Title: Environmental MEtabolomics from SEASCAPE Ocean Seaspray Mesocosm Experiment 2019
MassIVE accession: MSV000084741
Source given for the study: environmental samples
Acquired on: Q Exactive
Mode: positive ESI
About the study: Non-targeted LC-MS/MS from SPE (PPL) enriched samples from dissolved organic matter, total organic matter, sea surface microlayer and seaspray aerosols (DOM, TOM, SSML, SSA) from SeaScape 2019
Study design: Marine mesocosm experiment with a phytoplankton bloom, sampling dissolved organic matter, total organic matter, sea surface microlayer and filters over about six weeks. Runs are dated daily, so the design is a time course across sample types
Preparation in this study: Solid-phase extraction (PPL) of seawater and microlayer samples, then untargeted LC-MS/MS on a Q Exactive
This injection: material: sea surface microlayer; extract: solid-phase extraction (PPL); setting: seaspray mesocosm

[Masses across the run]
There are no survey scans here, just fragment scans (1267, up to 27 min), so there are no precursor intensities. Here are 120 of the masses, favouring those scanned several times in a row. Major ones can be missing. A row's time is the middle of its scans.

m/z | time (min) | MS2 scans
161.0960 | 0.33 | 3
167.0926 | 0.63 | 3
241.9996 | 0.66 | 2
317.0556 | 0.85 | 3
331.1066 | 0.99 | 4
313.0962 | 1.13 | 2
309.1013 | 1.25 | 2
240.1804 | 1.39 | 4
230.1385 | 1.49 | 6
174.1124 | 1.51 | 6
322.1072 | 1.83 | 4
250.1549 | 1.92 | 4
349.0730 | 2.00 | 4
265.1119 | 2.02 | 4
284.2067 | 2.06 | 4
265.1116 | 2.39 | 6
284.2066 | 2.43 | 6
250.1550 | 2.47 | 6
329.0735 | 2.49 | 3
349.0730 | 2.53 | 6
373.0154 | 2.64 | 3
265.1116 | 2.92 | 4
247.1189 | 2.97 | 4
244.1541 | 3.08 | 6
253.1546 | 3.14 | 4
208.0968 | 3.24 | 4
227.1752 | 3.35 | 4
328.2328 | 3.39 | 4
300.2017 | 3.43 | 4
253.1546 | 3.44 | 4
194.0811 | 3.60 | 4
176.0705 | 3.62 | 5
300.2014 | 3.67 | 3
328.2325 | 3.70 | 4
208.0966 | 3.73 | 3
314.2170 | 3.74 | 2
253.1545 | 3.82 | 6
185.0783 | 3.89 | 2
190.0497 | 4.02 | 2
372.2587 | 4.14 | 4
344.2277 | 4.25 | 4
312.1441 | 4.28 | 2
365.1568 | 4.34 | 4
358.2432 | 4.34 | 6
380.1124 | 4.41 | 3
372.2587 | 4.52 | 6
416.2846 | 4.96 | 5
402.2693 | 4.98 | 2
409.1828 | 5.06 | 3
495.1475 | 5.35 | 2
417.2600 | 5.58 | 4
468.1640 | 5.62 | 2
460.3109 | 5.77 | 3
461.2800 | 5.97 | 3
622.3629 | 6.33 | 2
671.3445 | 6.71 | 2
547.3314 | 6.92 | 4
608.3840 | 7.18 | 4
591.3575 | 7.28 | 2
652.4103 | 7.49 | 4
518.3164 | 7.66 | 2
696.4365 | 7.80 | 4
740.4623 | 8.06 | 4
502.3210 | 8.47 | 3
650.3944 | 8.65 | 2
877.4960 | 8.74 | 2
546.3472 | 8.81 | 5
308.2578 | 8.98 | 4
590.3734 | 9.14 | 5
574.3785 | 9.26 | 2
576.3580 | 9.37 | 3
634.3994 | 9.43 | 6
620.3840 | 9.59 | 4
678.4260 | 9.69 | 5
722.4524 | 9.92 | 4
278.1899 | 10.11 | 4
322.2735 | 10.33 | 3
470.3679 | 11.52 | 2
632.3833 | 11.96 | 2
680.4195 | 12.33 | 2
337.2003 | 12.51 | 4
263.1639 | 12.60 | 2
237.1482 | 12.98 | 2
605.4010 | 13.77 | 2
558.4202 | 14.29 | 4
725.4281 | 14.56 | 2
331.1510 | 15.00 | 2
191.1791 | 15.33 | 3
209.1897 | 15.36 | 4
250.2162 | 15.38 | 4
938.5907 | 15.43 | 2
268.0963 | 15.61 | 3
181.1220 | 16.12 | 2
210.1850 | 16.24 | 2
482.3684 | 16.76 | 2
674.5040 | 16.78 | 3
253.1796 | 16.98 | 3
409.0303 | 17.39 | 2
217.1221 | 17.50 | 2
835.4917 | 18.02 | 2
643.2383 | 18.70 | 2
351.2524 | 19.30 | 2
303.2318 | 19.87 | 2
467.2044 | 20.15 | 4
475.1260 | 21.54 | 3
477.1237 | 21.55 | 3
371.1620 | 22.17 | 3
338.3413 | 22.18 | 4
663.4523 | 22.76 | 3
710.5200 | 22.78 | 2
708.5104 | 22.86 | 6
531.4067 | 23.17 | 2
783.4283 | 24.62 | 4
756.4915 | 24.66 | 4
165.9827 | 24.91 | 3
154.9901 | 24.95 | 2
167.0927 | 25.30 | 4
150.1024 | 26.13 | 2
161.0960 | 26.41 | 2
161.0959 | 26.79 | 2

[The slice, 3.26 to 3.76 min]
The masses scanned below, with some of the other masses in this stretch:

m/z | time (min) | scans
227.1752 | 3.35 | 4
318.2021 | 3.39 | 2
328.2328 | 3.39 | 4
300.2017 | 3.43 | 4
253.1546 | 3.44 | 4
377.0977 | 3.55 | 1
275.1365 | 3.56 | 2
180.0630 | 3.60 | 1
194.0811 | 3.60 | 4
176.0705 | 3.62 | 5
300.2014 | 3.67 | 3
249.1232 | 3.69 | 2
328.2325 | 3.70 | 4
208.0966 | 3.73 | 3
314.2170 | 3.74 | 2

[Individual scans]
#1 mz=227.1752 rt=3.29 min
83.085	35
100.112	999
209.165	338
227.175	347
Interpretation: Assigned ions: 209.165 C12H21N2O+, 100.112 C6H14N+. Ion formula C12H23N2O2+; adduct and structure open.

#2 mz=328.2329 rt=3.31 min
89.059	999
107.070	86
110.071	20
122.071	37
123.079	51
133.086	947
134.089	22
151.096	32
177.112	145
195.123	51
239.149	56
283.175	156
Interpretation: Fragment formulas: 283.175 C12H27O7+, 177.112 C8H17O4+, 133.086 C6H13O3+, 89.059 C4H9O2+. C14H34NO7+; most likely C14H30O7 as [M+NH4]+. No structure assigned. Likely class: Organooxygen compounds.
Structure candidates for C14H30O7 [M+NH4]+, most likely first:
  48% CCOCCOCCOCCOCCOCCOCCO
  3% CCC(O)COCCOCCOCCOCCOCCO
  49% not listed

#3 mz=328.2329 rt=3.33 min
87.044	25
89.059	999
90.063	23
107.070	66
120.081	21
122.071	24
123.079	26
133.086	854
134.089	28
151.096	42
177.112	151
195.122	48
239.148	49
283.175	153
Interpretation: Fragments: 283.175 C12H27O7+, 239.148 C10H23O6+, 177.112 C8H17O4+, 133.086 C6H13O3+, 107.070 C4H11O3+, 89.059 C4H9O2+. C14H34NO7+; most likely C14H30O7 as [M+NH4]+. No structure assigned. Likely class: Organooxygen compounds.
Structure candidates for C14H30O7 [M+NH4]+, most likely first:
  48% CCOCCOCCOCCOCCOCCOCCO
  3% CCC(O)COCCOCCOCCOCCOCCO
  49% not listed

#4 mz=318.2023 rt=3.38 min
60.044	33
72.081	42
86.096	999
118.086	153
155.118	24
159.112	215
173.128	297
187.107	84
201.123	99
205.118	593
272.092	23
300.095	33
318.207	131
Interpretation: Assigned ions: 205.118 C8H17N2O4+, 201.123 C9H17N2O3+, 173.128 C8H17N2O2+, 159.112 C7H15N2O2+, 118.086 C5H12NO2+, 86.096 C5H12N+. C14H28N3O5+; most likely C14H27N3O5 as [M+H]+. No structure assigned. Likely class: Polypeptides.
Structure candidates for C14H27N3O5 [M+H]+, most likely first:
  44% Ile-Ser-Val, CCC(C)C(N)C(=O)NC(CO)C(=O)NC(C(=O)O)C(C)C
  56% not listed

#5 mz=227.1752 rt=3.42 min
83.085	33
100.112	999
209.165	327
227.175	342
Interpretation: Assigned ions: 209.165 C12H21N2O+, 100.112 C6H14N+. Ion formula C12H23N2O2+; adduct and structure open.

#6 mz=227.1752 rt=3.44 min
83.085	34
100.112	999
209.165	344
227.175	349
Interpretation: Fragment formulas: 209.165 C12H21N2O+, 100.112 C6H14N+. Ion formula C12H23N2O2+; adduct and structure open.

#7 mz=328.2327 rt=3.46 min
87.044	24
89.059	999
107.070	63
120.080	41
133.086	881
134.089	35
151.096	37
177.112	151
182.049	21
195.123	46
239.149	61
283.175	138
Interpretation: Assigned product ions: 177.112 C8H17O4+, 133.086 C6H13O3+, 89.059 C4H9O2+. C14H34NO7+; most likely C14H30O7 as [M+NH4]+. No structure assigned. Likely class: Organooxygen compounds.
Structure candidates for C14H30O7 [M+NH4]+, most likely first:
  48% CCOCCOCCOCCOCCOCCOCCO
  3% CCC(O)COCCOCCOCCOCCOCCO
  49% not listed

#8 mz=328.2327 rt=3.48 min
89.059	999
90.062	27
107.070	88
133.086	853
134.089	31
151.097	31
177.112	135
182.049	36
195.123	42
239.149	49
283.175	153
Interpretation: Fragments: 133.086 C6H13O3+, 89.059 C4H9O2+. C14H34NO7+; most likely C14H30O7 as [M+NH4]+. No structure assigned. Likely class: Organooxygen compounds.
Structure candidates for C14H30O7 [M+NH4]+, most likely first:
  48% CCOCCOCCOCCOCCOCCOCCO
  3% CCC(O)COCCOCCOCCOCCOCCO
  49% not listed

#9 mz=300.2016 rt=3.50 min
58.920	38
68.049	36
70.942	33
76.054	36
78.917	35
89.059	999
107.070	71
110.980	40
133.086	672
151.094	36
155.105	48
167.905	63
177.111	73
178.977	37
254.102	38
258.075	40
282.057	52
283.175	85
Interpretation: Assigned product ions: 283.175 C12H27O7+, 133.086 C6H13O3+, 89.059 C4H9O2+. [M+NH4]+ of C12H26O7: Hexaethylene glycol, OCCOCCOCCOCCOCCOCCO. Likely class: Organooxygen compounds.
Structure candidates for C12H26O7 [M+NH4]+, most likely first:
  91% Hexaethylene glycol, OCCOCCOCCOCCOCCOCCO
  9% not listed

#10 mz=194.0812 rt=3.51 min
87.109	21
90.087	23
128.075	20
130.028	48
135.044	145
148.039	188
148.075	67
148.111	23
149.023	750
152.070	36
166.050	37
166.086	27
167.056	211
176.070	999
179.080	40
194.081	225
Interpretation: C10H12NO3+; most likely C10H11NO3 as [M+H]+. No structure assigned.
Structure candidates for C10H11NO3 [M+H]+, most likely first:
  10% 2-(dimethylcarbamoyl)benzoic acid, CN(C)C(=O)c1ccccc1C(=O)O
  7% 2-(ethylcarbamoyl)benzoic acid, CCNC(=O)c1ccccc1C(=O)O (in silico)
  83% not listed

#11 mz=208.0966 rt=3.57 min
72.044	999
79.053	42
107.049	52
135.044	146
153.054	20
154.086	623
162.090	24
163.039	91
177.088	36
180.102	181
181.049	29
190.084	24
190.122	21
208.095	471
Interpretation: Assigned product ions: 154.086 C8H12NO2+, 72.044 C3H6NO+. Ion formula C11H14NO3+; adduct and structure open.

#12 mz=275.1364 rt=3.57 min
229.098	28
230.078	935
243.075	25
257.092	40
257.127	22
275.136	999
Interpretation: C13H20N2NaO3+; most likely C13H20N2O3 as [M+Na]+. No structure assigned. Another ion of the same compound would help confirm this.

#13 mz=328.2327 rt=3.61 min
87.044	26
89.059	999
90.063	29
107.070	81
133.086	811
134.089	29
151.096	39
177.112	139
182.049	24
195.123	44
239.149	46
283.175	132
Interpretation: C14H34NO7+; most likely C14H30O7 as [M+NH4]+. No structure assigned. Likely class: Organooxygen compounds.
Structure candidates for C14H30O7 [M+NH4]+, most likely first:
  48% CCOCCOCCOCCOCCOCCOCCO
  3% CCC(O)COCCOCCOCCOCCOCCO
  49% not listed

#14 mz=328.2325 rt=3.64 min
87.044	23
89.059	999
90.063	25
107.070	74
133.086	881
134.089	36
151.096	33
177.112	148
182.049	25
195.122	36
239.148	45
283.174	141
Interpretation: Assigned ions: 133.086 C6H13O3+, 89.059 C4H9O2+. C14H34NO7+; most likely C14H30O7 as [M+NH4]+. No structure assigned. Likely class: Organooxygen compounds.
Structure candidates for C14H30O7 [M+NH4]+, most likely first:
  48% CCOCCOCCOCCOCCOCCOCCO
  3% CCC(O)COCCOCCOCCOCCOCCO
  49% not listed

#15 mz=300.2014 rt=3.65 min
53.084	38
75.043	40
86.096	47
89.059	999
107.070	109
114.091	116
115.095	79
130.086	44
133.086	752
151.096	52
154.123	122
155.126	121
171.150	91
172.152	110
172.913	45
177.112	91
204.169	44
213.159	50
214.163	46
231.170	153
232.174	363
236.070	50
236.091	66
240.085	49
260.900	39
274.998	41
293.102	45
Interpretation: [M+NH4]+ of C12H26O7, probably Hexaethylene glycol, OCCOCCOCCOCCOCCOCCO. Likely class: Organooxygen compounds. This scan alone may not settle the call.
Structure candidates for C12H26O7 [M+NH4]+, most likely first:
  84% Hexaethylene glycol, OCCOCCOCCOCCOCCOCCO
  16% not listed

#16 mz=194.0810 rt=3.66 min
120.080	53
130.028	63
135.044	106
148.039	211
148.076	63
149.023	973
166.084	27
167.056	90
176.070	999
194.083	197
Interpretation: Fragment formulas: 176.070 C10H10NO2+, 149.023 C8H5O3+, 148.076 C9H10NO+, 148.039 C8H6NO2+, 135.044 C8H7O2+, 120.080 C8H10N+. C10H12NO3+; most likely C10H11NO3 as [M+H]+. No structure assigned.
Structure candidates for C10H11NO3 [M+H]+, most likely first:
  10% 2-(dimethylcarbamoyl)benzoic acid, CN(C)C(=O)c1ccccc1C(=O)O
  7% 2-(ethylcarbamoyl)benzoic acid, CCNC(=O)c1ccccc1C(=O)O (in silico)
  83% not listed

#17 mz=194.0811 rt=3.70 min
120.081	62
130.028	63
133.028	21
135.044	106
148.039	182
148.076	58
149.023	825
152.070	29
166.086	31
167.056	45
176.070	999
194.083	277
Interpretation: Peaks explained: 176.070 C10H10NO2+, 149.023 C8H5O3+. C10H12NO3+; most likely C10H11NO3 as [M+H]+. No structure assigned.
Structure candidates for C10H11NO3 [M+H]+, most likely first:
  10% 2-(dimethylcarbamoyl)benzoic acid, CN(C)C(=O)c1ccccc1C(=O)O
  7% 2-(ethylcarbamoyl)benzoic acid, CCNC(=O)c1ccccc1C(=O)O (in silico)
  83% not listed

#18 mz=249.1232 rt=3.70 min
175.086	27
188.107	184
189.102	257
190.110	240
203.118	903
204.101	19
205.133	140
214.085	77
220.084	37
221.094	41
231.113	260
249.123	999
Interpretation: Peaks explained: 231.113 C13H15N2O2+, 214.085 C13H12NO2+, 205.133 C12H17N2O+, 203.118 C12H15N2O+, 189.102 C11H13N2O+, 188.107 C12H14NO+. C13H17N2O3+; most likely C13H16N2O3 as [M+H]+. No structure assigned.

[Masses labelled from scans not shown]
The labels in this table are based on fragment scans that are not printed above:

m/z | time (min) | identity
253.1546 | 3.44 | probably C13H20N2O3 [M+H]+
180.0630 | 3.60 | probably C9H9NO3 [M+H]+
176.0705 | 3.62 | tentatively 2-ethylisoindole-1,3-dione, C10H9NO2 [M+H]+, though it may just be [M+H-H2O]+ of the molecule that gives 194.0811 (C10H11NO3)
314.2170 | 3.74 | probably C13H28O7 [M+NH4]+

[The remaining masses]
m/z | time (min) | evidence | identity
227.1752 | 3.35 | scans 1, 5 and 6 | C12H23N2O2+
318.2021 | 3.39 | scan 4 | probably C14H27N3O5 [M+H]+
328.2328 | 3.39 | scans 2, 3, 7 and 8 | probably C14H30O7 [M+NH4]+, in a PEG-type series, so probably a contaminant
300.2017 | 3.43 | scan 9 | Hexaethylene glycol, C12H26O7 [M+NH4]+, usually a lab contaminant
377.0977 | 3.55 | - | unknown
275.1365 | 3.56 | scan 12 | probably C13H20N2O3 [M+Na]+
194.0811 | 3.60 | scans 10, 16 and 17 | probably C10H11NO3 [M+H]+
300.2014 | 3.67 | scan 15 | likely Hexaethylene glycol, C12H26O7 [M+NH4]+, usually a lab contaminant
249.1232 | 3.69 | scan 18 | probably C13H16N2O3 [M+H]+
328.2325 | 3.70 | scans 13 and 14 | probably C14H30O7 [M+NH4]+, in a PEG-type series, so probably a contaminant
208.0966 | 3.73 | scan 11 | C11H14NO3+